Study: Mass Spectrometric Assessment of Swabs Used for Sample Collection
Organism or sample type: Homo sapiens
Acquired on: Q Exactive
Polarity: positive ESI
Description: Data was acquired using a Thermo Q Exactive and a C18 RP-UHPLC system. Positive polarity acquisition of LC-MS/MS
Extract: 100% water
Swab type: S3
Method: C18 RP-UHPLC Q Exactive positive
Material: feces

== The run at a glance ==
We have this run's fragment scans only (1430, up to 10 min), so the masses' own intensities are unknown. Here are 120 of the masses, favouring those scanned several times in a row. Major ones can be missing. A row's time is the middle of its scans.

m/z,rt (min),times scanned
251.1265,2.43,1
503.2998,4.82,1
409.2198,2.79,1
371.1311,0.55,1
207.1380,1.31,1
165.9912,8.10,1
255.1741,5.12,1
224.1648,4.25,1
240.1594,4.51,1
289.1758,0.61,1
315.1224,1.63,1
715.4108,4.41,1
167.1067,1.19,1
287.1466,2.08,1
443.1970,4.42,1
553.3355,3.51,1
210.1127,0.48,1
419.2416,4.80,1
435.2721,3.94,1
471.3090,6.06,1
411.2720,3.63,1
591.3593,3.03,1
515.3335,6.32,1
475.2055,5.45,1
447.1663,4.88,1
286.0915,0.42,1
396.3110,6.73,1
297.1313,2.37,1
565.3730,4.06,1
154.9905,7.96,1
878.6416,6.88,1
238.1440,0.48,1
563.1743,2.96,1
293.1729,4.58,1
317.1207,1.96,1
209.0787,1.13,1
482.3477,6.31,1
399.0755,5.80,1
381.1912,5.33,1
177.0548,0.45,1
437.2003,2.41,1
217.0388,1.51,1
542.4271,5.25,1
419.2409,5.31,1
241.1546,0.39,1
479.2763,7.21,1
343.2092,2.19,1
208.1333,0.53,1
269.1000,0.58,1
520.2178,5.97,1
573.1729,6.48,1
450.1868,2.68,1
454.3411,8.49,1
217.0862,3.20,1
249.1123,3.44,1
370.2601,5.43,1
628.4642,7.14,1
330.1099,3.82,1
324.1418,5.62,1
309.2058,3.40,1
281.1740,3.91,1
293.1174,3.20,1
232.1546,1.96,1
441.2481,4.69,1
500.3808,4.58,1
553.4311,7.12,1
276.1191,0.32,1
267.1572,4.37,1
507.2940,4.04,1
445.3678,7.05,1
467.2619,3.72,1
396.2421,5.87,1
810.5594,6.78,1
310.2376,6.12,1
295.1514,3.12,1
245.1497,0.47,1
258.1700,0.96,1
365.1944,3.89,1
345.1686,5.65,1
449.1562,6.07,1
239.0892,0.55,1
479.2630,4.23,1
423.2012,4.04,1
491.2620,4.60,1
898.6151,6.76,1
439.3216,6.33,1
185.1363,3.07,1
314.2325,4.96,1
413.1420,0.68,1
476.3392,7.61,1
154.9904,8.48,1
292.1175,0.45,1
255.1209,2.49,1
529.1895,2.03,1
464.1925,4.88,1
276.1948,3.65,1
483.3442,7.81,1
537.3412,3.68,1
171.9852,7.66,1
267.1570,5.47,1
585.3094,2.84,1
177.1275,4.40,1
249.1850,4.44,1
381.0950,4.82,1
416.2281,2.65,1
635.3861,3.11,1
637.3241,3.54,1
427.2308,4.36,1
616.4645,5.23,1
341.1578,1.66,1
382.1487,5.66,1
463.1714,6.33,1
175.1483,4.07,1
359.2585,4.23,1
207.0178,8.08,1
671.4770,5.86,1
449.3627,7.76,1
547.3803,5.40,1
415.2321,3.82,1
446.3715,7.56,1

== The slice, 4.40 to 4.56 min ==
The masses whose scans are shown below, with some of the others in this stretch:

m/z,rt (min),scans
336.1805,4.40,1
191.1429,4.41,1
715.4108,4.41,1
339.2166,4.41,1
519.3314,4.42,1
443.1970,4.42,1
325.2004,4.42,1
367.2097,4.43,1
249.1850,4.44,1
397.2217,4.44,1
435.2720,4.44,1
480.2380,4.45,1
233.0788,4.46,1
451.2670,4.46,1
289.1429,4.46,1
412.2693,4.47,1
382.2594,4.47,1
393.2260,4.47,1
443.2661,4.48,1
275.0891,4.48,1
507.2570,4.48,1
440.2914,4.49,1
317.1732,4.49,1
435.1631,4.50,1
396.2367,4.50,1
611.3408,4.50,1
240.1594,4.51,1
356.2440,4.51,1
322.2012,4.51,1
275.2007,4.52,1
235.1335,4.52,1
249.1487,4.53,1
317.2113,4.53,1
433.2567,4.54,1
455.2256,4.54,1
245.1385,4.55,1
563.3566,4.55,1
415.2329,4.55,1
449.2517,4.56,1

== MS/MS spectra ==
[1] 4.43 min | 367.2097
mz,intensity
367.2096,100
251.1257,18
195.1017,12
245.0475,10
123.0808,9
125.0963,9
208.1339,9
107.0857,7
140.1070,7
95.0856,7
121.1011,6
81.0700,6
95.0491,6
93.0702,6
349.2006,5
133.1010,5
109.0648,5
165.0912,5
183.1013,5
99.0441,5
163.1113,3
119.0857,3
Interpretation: Mass differences fit H2O to 349.2006. Fragments with one fitting formula: 140.1070 C8H14NO+, 133.1010 C10H13+, 125.0963 C8H13O+, 123.0808 C8H11O+, 121.1011 C9H13+, 119.0857 C9H11+, 109.0648 C7H9O+, 107.0857 C8H11+, 99.0441 C5H7O2+, 95.0856 C7H11+, 95.0491 C6H7O+, 93.0702 C7H9+, 81.0700 C6H9+.

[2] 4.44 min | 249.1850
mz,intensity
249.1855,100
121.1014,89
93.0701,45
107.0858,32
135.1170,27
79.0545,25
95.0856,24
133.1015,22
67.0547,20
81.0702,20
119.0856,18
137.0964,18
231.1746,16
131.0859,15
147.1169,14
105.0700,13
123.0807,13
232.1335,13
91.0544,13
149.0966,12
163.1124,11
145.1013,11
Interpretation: Composition C16H25O2+; not identified further. (p = 1.00).
Assigned peaks: m/z 249.1855 precursor; m/z 231.1746 C16H23O+ loss of H2O; m/z 163.1124 C11H15O+ loss of C5H10O; m/z 149.0966 C10H13O+ loss of C6H12O; m/z 147.1169 C11H15+ loss of C5H10O2; m/z 145.1013 C11H13+ loss of C5H12O2; m/z 137.0964 C9H13O+ loss of C7H12O; m/z 135.1170 C10H15+ loss of C6H10O2; m/z 133.1015 C10H13+ loss of C6H12O2; m/z 131.0859 C10H11+ loss of C6H14O2; m/z 123.0807 C8H11O+ loss of C8H14O; m/z 121.1014 C9H13+ loss of C7H12O2; m/z 119.0856 C9H11+ loss of C7H14O2; m/z 107.0858 C8H11+ loss of C8H14O2; m/z 105.0700 C8H9+ loss of C8H16O2; m/z 95.0856 C7H11+ loss of C9H14O2; m/z 93.0701 C7H9+ loss of C9H16O2; m/z 91.0544 C7H7+ loss of C9H18O2; m/z 81.0702 C6H9+ loss of C10H16O2; m/z 79.0545 C6H7+ loss of C10H18O2; m/z 67.0547 C5H7+ loss of C11H18O2

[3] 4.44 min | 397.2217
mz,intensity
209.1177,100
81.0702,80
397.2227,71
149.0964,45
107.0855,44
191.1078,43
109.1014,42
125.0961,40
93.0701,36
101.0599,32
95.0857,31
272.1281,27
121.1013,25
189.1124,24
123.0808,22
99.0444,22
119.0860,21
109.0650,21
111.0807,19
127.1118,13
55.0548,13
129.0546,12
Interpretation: Best ion formula, uncertain: C21H33O7+. Another ion of the same compound would help confirm this. (p = 0.54).
Assigned peaks: m/z 397.2227 precursor; m/z 209.1177 C12H17O3+ loss of C9H16O4; m/z 191.1078 C12H15O2+; m/z 189.1124 C9H17O4+; m/z 149.0964 C10H13O+; m/z 129.0546 C6H9O3+; m/z 127.1118 C8H15O+; m/z 125.0961 C8H13O+; m/z 123.0808 C8H11O+; m/z 121.1013 C9H13+; m/z 119.0860 C9H11+; m/z 111.0807 C7H11O+; m/z 109.1014 C8H13+; m/z 109.0650 C7H9O+; m/z 107.0855 C8H11+; m/z 101.0599 C5H9O2+; m/z 99.0444 C5H7O2+; m/z 95.0857 C7H11+; m/z 93.0701 C7H9+; m/z 81.0702 C6H9+; m/z 55.0548 C4H7+

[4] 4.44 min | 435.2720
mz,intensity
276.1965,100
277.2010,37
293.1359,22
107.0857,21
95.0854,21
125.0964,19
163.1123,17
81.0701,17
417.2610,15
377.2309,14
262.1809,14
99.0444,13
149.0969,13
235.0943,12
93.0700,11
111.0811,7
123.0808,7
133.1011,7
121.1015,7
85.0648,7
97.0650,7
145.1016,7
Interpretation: Mass differences fit H2O to 417.2610. Fragments with one fitting formula: 163.1123 C11H15O+, 149.0969 C10H13O+, 145.1016 C11H13+, 133.1011 C10H13+, 125.0964 C8H13O+, 123.0808 C8H11O+, 121.1015 C9H13+, 111.0811 C7H11O+, 107.0857 C8H11+, 99.0444 C5H7O2+, 97.0650 C6H9O+, 95.0854 C7H11+, 93.0700 C7H9+, 85.0648 C5H9O+, 81.0701 C6H9+.

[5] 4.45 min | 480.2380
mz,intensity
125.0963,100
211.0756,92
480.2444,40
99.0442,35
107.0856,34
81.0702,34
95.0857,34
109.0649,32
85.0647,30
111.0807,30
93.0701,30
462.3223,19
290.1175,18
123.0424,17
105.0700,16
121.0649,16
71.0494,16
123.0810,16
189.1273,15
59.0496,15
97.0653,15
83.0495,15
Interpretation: Best ion formula, uncertain: C28H34NO6+. (p = 0.83).
Assigned peaks: m/z 480.2444 precursor; m/z 290.1175 C19H16NO2+ loss of C9H18O4; m/z 211.0756 C14H11O2+; m/z 189.1273 C13H17O+; m/z 125.0963 C8H13O+; m/z 123.0810 C8H11O+; m/z 121.0649 C8H9O+; m/z 111.0807 C7H11O+; m/z 109.0649 C7H9O+; m/z 107.0856 C8H11+; m/z 105.0700 C8H9+; m/z 99.0442 C5H7O2+; m/z 97.0653 C6H9O+; m/z 95.0857 C7H11+; m/z 93.0701 C7H9+; m/z 85.0647 C5H9O+; m/z 83.0495 C5H7O+; m/z 81.0702 C6H9+; m/z 71.0494 C4H7O+; m/z 59.0496 C3H7O+

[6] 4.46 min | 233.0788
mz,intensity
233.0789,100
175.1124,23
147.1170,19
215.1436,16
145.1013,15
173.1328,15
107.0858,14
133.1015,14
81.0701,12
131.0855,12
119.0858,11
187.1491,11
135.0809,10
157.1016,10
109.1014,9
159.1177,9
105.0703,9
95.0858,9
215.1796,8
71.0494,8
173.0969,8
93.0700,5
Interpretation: Best ion formula, uncertain: C11H14NaO4+. (p = 0.59).
Assigned peaks: m/z 233.0789 precursor; m/z 135.0809 C9H11O+ loss of C2H3NaO3; m/z 131.0855 C10H11+ loss of CH3NaO4; m/z 119.0858 C9H11+ loss of C2H3NaO4; m/z 109.1014 C8H13+ loss of C3HNaO4; m/z 107.0858 C8H11+ loss of C3H3NaO4; m/z 105.0703 C8H9+ loss of C3H5NaO4; m/z 95.0858 C7H11+ loss of C4H3NaO4; m/z 93.0700 C7H9+ loss of C4H5NaO4; m/z 81.0701 C6H9+ loss of C5H5NaO4; m/z 71.0494 C4H7O+ loss of C7H7NaO3

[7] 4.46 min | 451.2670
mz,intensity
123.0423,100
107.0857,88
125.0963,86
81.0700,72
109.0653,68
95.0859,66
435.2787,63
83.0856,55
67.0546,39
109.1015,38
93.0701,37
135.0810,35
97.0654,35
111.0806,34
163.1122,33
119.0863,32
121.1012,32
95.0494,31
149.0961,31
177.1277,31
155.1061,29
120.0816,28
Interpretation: Fragments with one fitting formula: 163.1122 C11H15O+, 149.0961 C10H13O+, 135.0810 C9H11O+, 125.0963 C8H13O+, 121.1012 C9H13+, 120.0816 C8H10N+, 119.0863 C9H11+, 111.0806 C7H11O+, 109.1015 C8H13+, 109.0653 C7H9O+, 107.0857 C8H11+, 97.0654 C6H9O+, 95.0859 C7H11+, 95.0494 C6H7O+, 93.0701 C7H9+, 83.0856 C6H11+, 81.0700 C6H9+, 67.0546 C5H7+. Possible markers: 120.0816 (phenylalanine immonium).

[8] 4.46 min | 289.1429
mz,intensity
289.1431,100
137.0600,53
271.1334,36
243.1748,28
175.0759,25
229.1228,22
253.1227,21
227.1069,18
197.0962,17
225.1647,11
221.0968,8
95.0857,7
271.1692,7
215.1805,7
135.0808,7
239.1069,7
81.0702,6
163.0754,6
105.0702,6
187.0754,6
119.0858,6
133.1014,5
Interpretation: Best ion formula, uncertain: C17H21O4+. (p = 0.81).
Assigned peaks: m/z 289.1431 precursor; m/z 271.1334 C17H19O3+ loss of H2O; m/z 253.1227 C17H17O2+ loss of 2 H2O; m/z 239.1069 C16H15O2+; m/z 229.1228 C15H17O2+ loss of C2H4O2; m/z 227.1069 C15H15O2+ loss of C2H6O2; m/z 221.0968 C16H13O+; m/z 197.0962 C14H13O+ loss of C3H8O3; m/z 187.0754 C12H11O2+ loss of C5H10O2; m/z 175.0759 C11H11O2+ loss of C6H10O2; m/z 163.0754 C10H11O2+ loss of C7H10O2; m/z 137.0600 C8H9O2+ loss of C9H12O2; m/z 135.0808 C9H11O+ loss of C8H10O3; m/z 133.1014 C10H13+ loss of C7H8O4; m/z 119.0858 C9H11+ loss of C8H10O4; m/z 105.0702 C8H9+ loss of C9H12O4; m/z 95.0857 C7H11+ loss of C10H10O4; m/z 81.0702 C6H9+

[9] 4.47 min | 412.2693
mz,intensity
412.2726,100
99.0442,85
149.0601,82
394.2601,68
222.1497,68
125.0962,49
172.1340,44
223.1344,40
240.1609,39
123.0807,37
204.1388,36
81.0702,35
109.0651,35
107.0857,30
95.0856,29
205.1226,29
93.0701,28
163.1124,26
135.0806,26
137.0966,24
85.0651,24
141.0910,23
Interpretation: Best ion formula, uncertain: C22H38NO6+. (p = 0.81).
Assigned peaks: m/z 412.2726 precursor; m/z 394.2601 C22H36NO5+ loss of H2O; m/z 240.1609 C13H22NO3+ loss of C9H16O3; m/z 222.1497 C13H20NO2+ loss of C9H18O4; m/z 205.1226 C13H17O2+; m/z 204.1388 C13H18NO+; m/z 172.1340 C9H18NO2+; m/z 163.1124 C11H15O+; m/z 149.0601 C9H9O2+; m/z 141.0910 C8H13O2+; m/z 137.0966 C9H13O+; m/z 135.0806 C9H11O+; m/z 125.0962 C8H13O+; m/z 123.0807 C8H11O+; m/z 109.0651 C7H9O+; m/z 107.0857 C8H11+; m/z 99.0442 C5H7O2+; m/z 95.0856 C7H11+; m/z 93.0701 C7H9+; m/z 85.0651 C5H9O+; m/z 81.0702 C6H9+

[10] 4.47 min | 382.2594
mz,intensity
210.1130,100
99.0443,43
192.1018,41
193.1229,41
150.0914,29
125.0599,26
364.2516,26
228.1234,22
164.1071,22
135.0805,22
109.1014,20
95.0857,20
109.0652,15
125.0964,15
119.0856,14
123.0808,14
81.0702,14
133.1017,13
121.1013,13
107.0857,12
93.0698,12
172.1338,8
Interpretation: Composition C21H36NO5+; not identified further. (p = 0.99).
Assigned peaks: m/z 228.1234 C11H18NO4+ loss of C10H18O; m/z 210.1130 C11H16NO3+ loss of C10H20O2; m/z 193.1229 C12H17O2+ loss of C9H19NO3; m/z 192.1018 C11H14NO2+ loss of C10H22O3; m/z 172.1338 C9H18NO2+; m/z 164.1071 C10H14NO+; m/z 150.0914 C9H12NO+; m/z 135.0805 C9H11O+; m/z 133.1017 C10H13+; m/z 125.0964 C8H13O+; m/z 125.0599 C7H9O2+; m/z 123.0808 C8H11O+; m/z 121.1013 C9H13+; m/z 119.0856 C9H11+; m/z 109.1014 C8H13+; m/z 109.0652 C7H9O+; m/z 107.0857 C8H11+; m/z 99.0443 C5H7O2+; m/z 95.0857 C7H11+; m/z 93.0698 C7H9+; m/z 81.0702 C6H9+

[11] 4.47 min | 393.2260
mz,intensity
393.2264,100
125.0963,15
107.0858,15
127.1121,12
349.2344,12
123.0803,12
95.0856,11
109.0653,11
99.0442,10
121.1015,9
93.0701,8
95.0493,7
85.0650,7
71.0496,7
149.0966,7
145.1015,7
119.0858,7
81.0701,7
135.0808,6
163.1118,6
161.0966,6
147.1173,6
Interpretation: C20H34NaO6+; most likely C20H34O6 as [M+Na]+. No structure assigned. (p = 0.75).
Assigned peaks: m/z 393.2264 precursor; m/z 349.2344 C19H34NaO4+ loss of CO2; m/z 163.1118 C11H15O+; m/z 161.0966 C11H13O+; m/z 149.0966 C10H13O+; m/z 147.1173 C11H15+; m/z 145.1015 C11H13+; m/z 135.0808 C9H11O+; m/z 127.1121 C8H15O+; m/z 125.0963 C8H13O+; m/z 123.0803 C8H11O+; m/z 121.1015 C9H13+; m/z 119.0858 C9H11+; m/z 109.0653 C7H9O+; m/z 107.0858 C8H11+; m/z 99.0442 C5H7O2+; m/z 95.0856 C7H11+; m/z 95.0493 C6H7O+; m/z 93.0701 C7H9+; m/z 85.0650 C5H9O+; m/z 81.0701 C6H9+; m/z 71.0496 C4H7O+

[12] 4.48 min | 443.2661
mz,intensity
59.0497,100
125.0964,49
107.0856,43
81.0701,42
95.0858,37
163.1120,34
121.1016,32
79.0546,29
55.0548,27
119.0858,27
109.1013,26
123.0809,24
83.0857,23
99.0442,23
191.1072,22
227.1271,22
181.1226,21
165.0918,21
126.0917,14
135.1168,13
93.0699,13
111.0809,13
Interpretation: Best ion formula, uncertain: C23H39O8+. A better scan would help confirm this. (p = 0.78).
Assigned peaks: m/z 191.1072 C12H15O2+; m/z 181.1226 C11H17O2+; m/z 165.0918 C10H13O2+; m/z 163.1120 C11H15O+; m/z 135.1168 C10H15+; m/z 125.0964 C8H13O+; m/z 123.0809 C8H11O+; m/z 121.1016 C9H13+; m/z 119.0858 C9H11+; m/z 111.0809 C7H11O+; m/z 109.1013 C8H13+; m/z 107.0856 C8H11+; m/z 99.0442 C5H7O2+; m/z 95.0858 C7H11+; m/z 93.0699 C7H9+; m/z 83.0857 C6H11+; m/z 81.0701 C6H9+; m/z 79.0546 C6H7+; m/z 59.0497 C3H7O+; m/z 55.0548 C4H7+

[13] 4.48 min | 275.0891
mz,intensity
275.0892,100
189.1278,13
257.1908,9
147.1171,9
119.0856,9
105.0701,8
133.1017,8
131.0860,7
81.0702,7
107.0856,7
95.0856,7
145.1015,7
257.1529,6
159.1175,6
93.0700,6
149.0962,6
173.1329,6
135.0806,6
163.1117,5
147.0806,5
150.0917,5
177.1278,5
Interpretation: C13H16NaO5+; most likely C13H16O5 as [M+Na]+. No structure assigned. (p = 0.86).
Assigned peaks: m/z 275.0892 precursor; m/z 163.1117 C11H15O+ loss of C2HNaO4; m/z 149.0962 C10H13O+ loss of C3H3NaO4; m/z 147.1171 C11H15+ loss of C2HNaO5; m/z 147.0806 C10H11O+ loss of C3H5NaO4; m/z 145.1015 C11H13+ loss of C2H3NaO5; m/z 135.0806 C9H11O+ loss of C4H5NaO4; m/z 133.1017 C10H13+ loss of C3H3NaO5; m/z 131.0860 C10H11+ loss of C3H5NaO5; m/z 119.0856 C9H11+ loss of C4H5NaO5; m/z 107.0856 C8H11+ loss of C5H5NaO5; m/z 105.0701 C8H9+ loss of C5H7NaO5; m/z 95.0856 C7H11+ loss of C6H5NaO5; m/z 93.0700 C7H9+ loss of C6H7NaO5; m/z 81.0702 C6H9+ loss of C7H7NaO5

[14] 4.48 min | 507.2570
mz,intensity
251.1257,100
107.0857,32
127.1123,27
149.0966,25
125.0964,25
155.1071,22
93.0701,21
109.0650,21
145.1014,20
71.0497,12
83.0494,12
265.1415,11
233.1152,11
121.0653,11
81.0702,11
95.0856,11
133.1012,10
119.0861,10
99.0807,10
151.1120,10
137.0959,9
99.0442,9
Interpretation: Fragments with one fitting formula: 155.1071 C9H15O2+, 151.1120 C10H15O+, 149.0966 C10H13O+, 145.1014 C11H13+, 133.1012 C10H13+, 127.1123 C8H15O+, 125.0964 C8H13O+, 121.0653 C8H9O+, 119.0861 C9H11+, 109.0650 C7H9O+, 107.0857 C8H11+, 99.0807 C6H11O+, 99.0442 C5H7O2+, 95.0856 C7H11+, 93.0701 C7H9+, 83.0494 C5H7O+, 81.0702 C6H9+, 71.0497 C4H7O+. Candidate ion formulas, none certain: C25H40NaO9+ 0.31.

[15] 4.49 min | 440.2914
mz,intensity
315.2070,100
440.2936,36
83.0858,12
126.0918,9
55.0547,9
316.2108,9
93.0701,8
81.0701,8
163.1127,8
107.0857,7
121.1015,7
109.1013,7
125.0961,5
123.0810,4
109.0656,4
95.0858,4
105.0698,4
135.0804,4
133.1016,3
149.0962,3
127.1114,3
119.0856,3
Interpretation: Candidate ion formulas, none certain: C26H38N3O3+ 0.58. Top candidate: [M+H]+ of C26H37N3O3. If C26H38N3O3+: peaks explained: 315.2070 C19H27N2O2+, 163.1127 C11H15O+, 126.0918 C7H12NO+, 125.0961 C8H13O+, 123.0810 C8H11O+, 121.1015 C9H13+, 109.1013 C8H13+, 109.0656 C7H9O+, 107.0857 C8H11+, 95.0858 C7H11+, 93.0701 C7H9+, 83.0858 C6H11+, 81.0701 C6H9+, 55.0547 C4H7+.

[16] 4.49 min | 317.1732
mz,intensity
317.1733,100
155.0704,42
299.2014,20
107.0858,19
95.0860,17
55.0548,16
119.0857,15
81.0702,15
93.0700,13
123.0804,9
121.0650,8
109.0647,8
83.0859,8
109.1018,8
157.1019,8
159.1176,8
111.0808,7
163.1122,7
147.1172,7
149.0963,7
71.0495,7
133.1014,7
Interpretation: Best ion formula, uncertain: C17H26NaO4+. (p = 0.57).
Assigned peaks: m/z 317.1733 precursor; m/z 163.1122 C11H15O+ loss of C6H11NaO3; m/z 159.1176 C12H15+ loss of C5H11NaO4; m/z 157.1019 C12H13+; m/z 155.0704 C8H11O3+ loss of C9H15NaO; m/z 149.0963 C10H13O+ loss of C7H13NaO3; m/z 147.1172 C11H15+ loss of C6H11NaO4; m/z 133.1014 C10H13+ loss of C7H13NaO4; m/z 123.0804 C8H11O+ loss of C9H15NaO3; m/z 121.0650 C8H9O+ loss of C9H17NaO3; m/z 119.0857 C9H11+ loss of C8H15NaO4; m/z 111.0808 C7H11O+; m/z 109.1018 C8H13+; m/z 109.0647 C7H9O+; m/z 107.0858 C8H11+; m/z 95.0860 C7H11+; m/z 93.0700 C7H9+; m/z 83.0859 C6H11+; m/z 81.0702 C6H9+; m/z 71.0495 C4H7O+; m/z 55.0548 C4H7+

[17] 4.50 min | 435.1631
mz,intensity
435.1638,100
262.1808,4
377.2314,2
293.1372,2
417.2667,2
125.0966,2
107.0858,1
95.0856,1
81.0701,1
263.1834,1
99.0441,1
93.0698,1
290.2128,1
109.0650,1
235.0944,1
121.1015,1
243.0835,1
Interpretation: Best ion formula, uncertain: C20H28NaO9+. A better scan would help confirm this. (p = 0.72).
Assigned peaks: m/z 435.1638 precursor; m/z 293.1372 C14H22NaO5+ loss of C6H6O4; m/z 243.0835 C9H16NaO6+ loss of C11H12O3; m/z 235.0944 C11H16NaO4+; m/z 125.0966 C8H13O+; m/z 121.1015 C9H13+; m/z 109.0650 C7H9O+; m/z 107.0858 C8H11+; m/z 99.0441 C5H7O2+; m/z 95.0856 C7H11+; m/z 93.0698 C7H9+; m/z 81.0701 C6H9+

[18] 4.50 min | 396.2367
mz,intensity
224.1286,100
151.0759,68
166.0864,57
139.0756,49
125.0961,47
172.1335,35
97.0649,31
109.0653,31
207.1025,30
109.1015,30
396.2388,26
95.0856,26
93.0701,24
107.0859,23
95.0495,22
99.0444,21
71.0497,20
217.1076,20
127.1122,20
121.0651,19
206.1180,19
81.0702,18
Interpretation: Fragments with one fitting formula: 172.1335 C9H18NO2+, 151.0759 C9H11O2+, 127.1122 C8H15O+, 125.0961 C8H13O+, 121.0651 C8H9O+, 109.1015 C8H13+, 109.0653 C7H9O+, 107.0859 C8H11+, 99.0444 C5H7O2+, 97.0649 C6H9O+, 95.0856 C7H11+, 95.0495 C6H7O+, 93.0701 C7H9+, 81.0702 C6H9+, 71.0497 C4H7O+. Candidate ion formulas, none certain: C21H34NO6+ 0.44.

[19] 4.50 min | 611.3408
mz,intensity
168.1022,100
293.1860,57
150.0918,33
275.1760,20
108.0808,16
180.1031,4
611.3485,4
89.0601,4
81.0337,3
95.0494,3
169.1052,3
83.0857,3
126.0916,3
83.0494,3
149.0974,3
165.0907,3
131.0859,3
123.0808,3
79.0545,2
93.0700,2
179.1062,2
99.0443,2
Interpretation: Best ion formula, uncertain: C33H47N4O7+. (p = 0.85). Class: Tetrapyrroles and derivatives.
Assigned peaks: m/z 611.3485 precursor; m/z 293.1860 C16H25N2O3+; m/z 275.1760 C16H23N2O2+; m/z 168.1022 C9H14NO2+; m/z 150.0918 C9H12NO+; m/z 108.0808 C7H10N+

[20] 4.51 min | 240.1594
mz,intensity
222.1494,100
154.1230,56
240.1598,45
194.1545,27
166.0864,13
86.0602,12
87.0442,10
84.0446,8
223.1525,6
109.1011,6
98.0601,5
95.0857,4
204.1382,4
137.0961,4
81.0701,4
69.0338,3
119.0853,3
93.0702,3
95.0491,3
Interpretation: Composition C13H22NO3+; not identified further. (p = 1.00).
Assigned peaks: m/z 240.1598 precursor; m/z 222.1494 C13H20NO2+ loss of H2O; m/z 204.1382 C13H18NO+ loss of 2 H2O; m/z 194.1545 C12H20NO+ loss of CH2O2; m/z 166.0864 C9H12NO2+ loss of C4H10O; m/z 154.1230 C9H16NO+ loss of C4H6O2; m/z 137.0961 C9H13O+ loss of C4H9NO2; m/z 109.1011 C8H13+ loss of C5H9NO3; m/z 98.0601 C5H8NO+ loss of C8H14O2; m/z 95.0857 C7H11+ loss of C6H11NO3; m/z 87.0442 C4H7O2+ loss of C9H15NO; m/z 86.0602 C4H8NO+ loss of C9H14O2; m/z 84.0446 C4H6NO+ loss of C9H16O2

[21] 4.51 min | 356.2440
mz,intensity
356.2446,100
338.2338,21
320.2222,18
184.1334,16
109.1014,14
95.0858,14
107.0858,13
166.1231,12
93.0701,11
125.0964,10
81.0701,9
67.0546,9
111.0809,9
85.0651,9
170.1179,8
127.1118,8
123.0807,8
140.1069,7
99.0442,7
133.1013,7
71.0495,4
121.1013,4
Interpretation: Best ion formula, uncertain: C19H34NO5+. (p = 0.63).
Assigned peaks: m/z 356.2446 precursor; m/z 338.2338 C19H32NO4+ loss of H2O; m/z 320.2222 C19H30NO3+ loss of 2 H2O; m/z 184.1334 C10H18NO2+ loss of C9H16O3; m/z 170.1179 C9H16NO2+ loss of C10H18O3; m/z 166.1231 C10H16NO+ loss of C9H18O4; m/z 140.1069 C8H14NO+; m/z 133.1013 C10H13+; m/z 127.1118 C8H15O+; m/z 125.0964 C8H13O+; m/z 123.0807 C8H11O+; m/z 121.1013 C9H13+; m/z 111.0809 C7H11O+; m/z 109.1014 C8H13+; m/z 107.0858 C8H11+; m/z 99.0442 C5H7O2+; m/z 95.0858 C7H11+; m/z 93.0701 C7H9+; m/z 85.0651 C5H9O+; m/z 81.0701 C6H9+; m/z 71.0495 C4H7O+; m/z 67.0546 C5H7+

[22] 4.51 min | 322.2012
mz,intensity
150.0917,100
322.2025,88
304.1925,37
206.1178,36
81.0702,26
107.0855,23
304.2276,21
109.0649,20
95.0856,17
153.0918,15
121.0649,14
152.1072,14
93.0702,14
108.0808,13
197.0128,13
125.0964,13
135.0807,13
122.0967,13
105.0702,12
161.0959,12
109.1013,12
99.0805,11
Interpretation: Composition C18H28NO4+; not identified further. (p = 0.98).
Assigned peaks: m/z 322.2025 precursor; m/z 304.1925 C18H26NO3+ loss of H2O; m/z 206.1178 C12H16NO2+ loss of C6H12O2; m/z 161.0959 C11H13O+ loss of C7H15NO3; m/z 153.0918 C9H13O2+ loss of C9H15NO2; m/z 152.1072 C9H14NO+ loss of C9H14O3; m/z 150.0917 C9H12NO+ loss of C9H16O3; m/z 135.0807 C9H11O+ loss of C9H17NO3; m/z 125.0964 C8H13O+ loss of C10H15NO3; m/z 121.0649 C8H9O+; m/z 109.1013 C8H13+; m/z 109.0649 C7H9O+; m/z 107.0855 C8H11+; m/z 105.0702 C8H9+; m/z 99.0805 C6H11O+; m/z 95.0856 C7H11+; m/z 93.0702 C7H9+; m/z 81.0702 C6H9+

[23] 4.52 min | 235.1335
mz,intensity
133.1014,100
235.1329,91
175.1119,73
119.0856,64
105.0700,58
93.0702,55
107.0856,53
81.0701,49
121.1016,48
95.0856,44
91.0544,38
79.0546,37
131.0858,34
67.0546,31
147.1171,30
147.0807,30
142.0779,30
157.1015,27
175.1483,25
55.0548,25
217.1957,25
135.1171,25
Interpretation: Composition C14H19O3+; not identified further. (p = 1.00).
Assigned peaks: m/z 235.1329 precursor; m/z 175.1119 C12H15O+ loss of C2H4O2; m/z 157.1015 C12H13+ loss of C2H6O3; m/z 147.1171 C11H15+ loss of C3H4O3; m/z 147.0807 C10H11O+ loss of C4H8O2; m/z 142.0779 C11H10+•; m/z 135.1171 C10H15+ loss of C4H4O3; m/z 133.1014 C10H13+ loss of C4H6O3; m/z 131.0858 C10H11+ loss of C4H8O3; m/z 121.1016 C9H13+ loss of C5H6O3; m/z 119.0856 C9H11+ loss of C5H8O3; m/z 107.0856 C8H11+ loss of C6H8O3; m/z 105.0700 C8H9+ loss of C6H10O3; m/z 95.0856 C7H11+ loss of C7H8O3; m/z 93.0702 C7H9+ loss of C7H10O3; m/z 91.0544 C7H7+ loss of C7H12O3; m/z 81.0701 C6H9+ loss of C8H10O3; m/z 79.0546 C6H7+ loss of C8H12O3; m/z 67.0546 C5H7+ loss of C9H12O3; m/z 55.0548 C4H7+ loss of C10H12O3

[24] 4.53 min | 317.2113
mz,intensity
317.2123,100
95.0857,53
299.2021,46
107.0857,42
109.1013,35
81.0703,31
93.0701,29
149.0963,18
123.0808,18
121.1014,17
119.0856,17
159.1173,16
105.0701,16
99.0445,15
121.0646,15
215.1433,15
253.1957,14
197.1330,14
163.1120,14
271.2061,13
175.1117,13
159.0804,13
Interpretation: C20H29O3+; most likely C20H28O3 as [M+H]+. No structure assigned. (p = 0.85).
Ranked candidates for C20H28O3 [M+H]+: hydroxyretinoate, CC(C=CC1=C(C)C(O)CCC1(C)C)=CC=CC(C)=CC(=O)O 0.40; 12-hydroxy-kaura-9(11),16-dien-18-oic acid, C=C1CC23CCC4C(C)(C(=O)O)CCCC4(C)C2=CC(O)C1C3 0.07; CC1=CCCC2C1(C)CCC(C(=O)O)C2(C)CCc1ccoc1 0.06; C=C1CCC2C(C)(C(=O)O)CCCC2(C)C1CCc1ccoc1 0.05; C=CC1(C)CC2CCC3C(C)(C(=O)O)CCCC3(C)C2=CC1=O 0.05; none of these 0.37
Assigned peaks: m/z 317.2123 precursor; m/z 299.2021 C20H27O2+ loss of H2O; m/z 271.2061 C19H27O+ loss of CH2O2; m/z 253.1957 C19H25+ loss of CH2O2 + H2O; m/z 215.1433 C15H19O+ loss of C5H10O2; m/z 197.1330 C15H17+ loss of C5H12O3; m/z 175.1117 C12H15O+ loss of C8H14O2; m/z 163.1120 C11H15O+ loss of C9H14O2; m/z 159.1173 C12H15+ loss of C8H14O3; m/z 159.0804 C11H11O+ loss of C9H18O2; m/z 149.0963 C10H13O+ loss of C10H16O2; m/z 123.0808 C8H11O+ loss of C12H18O2; m/z 121.1014 C9H13+ loss of C11H16O3; m/z 121.0646 C8H9O+ loss of C12H20O2; m/z 119.0856 C9H11+ loss of C11H18O3; m/z 109.1013 C8H13+; m/z 107.0857 C8H11+; m/z 105.0701 C8H9+; m/z 99.0445 C5H7O2+; m/z 95.0857 C7H11+; m/z 93.0701 C7H9+; m/z 81.0703 C6H9+

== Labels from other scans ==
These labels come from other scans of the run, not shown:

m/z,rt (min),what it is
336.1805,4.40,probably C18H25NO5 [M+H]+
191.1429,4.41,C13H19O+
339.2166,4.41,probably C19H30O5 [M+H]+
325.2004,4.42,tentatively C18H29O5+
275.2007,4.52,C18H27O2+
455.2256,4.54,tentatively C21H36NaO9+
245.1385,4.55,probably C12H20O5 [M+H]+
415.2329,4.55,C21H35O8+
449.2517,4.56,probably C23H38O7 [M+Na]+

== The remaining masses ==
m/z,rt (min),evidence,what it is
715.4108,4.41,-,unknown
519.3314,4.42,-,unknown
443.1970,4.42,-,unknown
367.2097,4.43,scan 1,unknown
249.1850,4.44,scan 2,C16H25O2+
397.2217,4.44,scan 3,tentatively C21H33O7+
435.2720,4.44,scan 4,unknown
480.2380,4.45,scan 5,tentatively C28H34NO6+
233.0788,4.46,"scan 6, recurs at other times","tentatively C11H14NaO4+ (perhaps background, or a peak's tail)"
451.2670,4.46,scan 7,unknown
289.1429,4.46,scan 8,tentatively C17H21O4+
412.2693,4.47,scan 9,tentatively C22H38NO6+
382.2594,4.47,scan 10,C21H36NO5+
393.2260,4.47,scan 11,probably C20H34O6 [M+Na]+
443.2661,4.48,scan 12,tentatively C23H39O8+
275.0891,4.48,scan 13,probably C13H16O5 [M+Na]+
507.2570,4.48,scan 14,unknown
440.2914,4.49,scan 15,unknown
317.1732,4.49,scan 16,tentatively C17H26NaO4+
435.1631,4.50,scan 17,tentatively C20H28NaO9+
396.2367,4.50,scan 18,unknown
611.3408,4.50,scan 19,tentatively C33H47N4O7+
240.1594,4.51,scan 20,C13H22NO3+
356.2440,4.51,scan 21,tentatively C19H34NO5+
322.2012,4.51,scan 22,C18H28NO4+
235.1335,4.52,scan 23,C14H19O3+
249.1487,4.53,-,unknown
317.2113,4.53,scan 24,probably C20H28O3 [M+H]+
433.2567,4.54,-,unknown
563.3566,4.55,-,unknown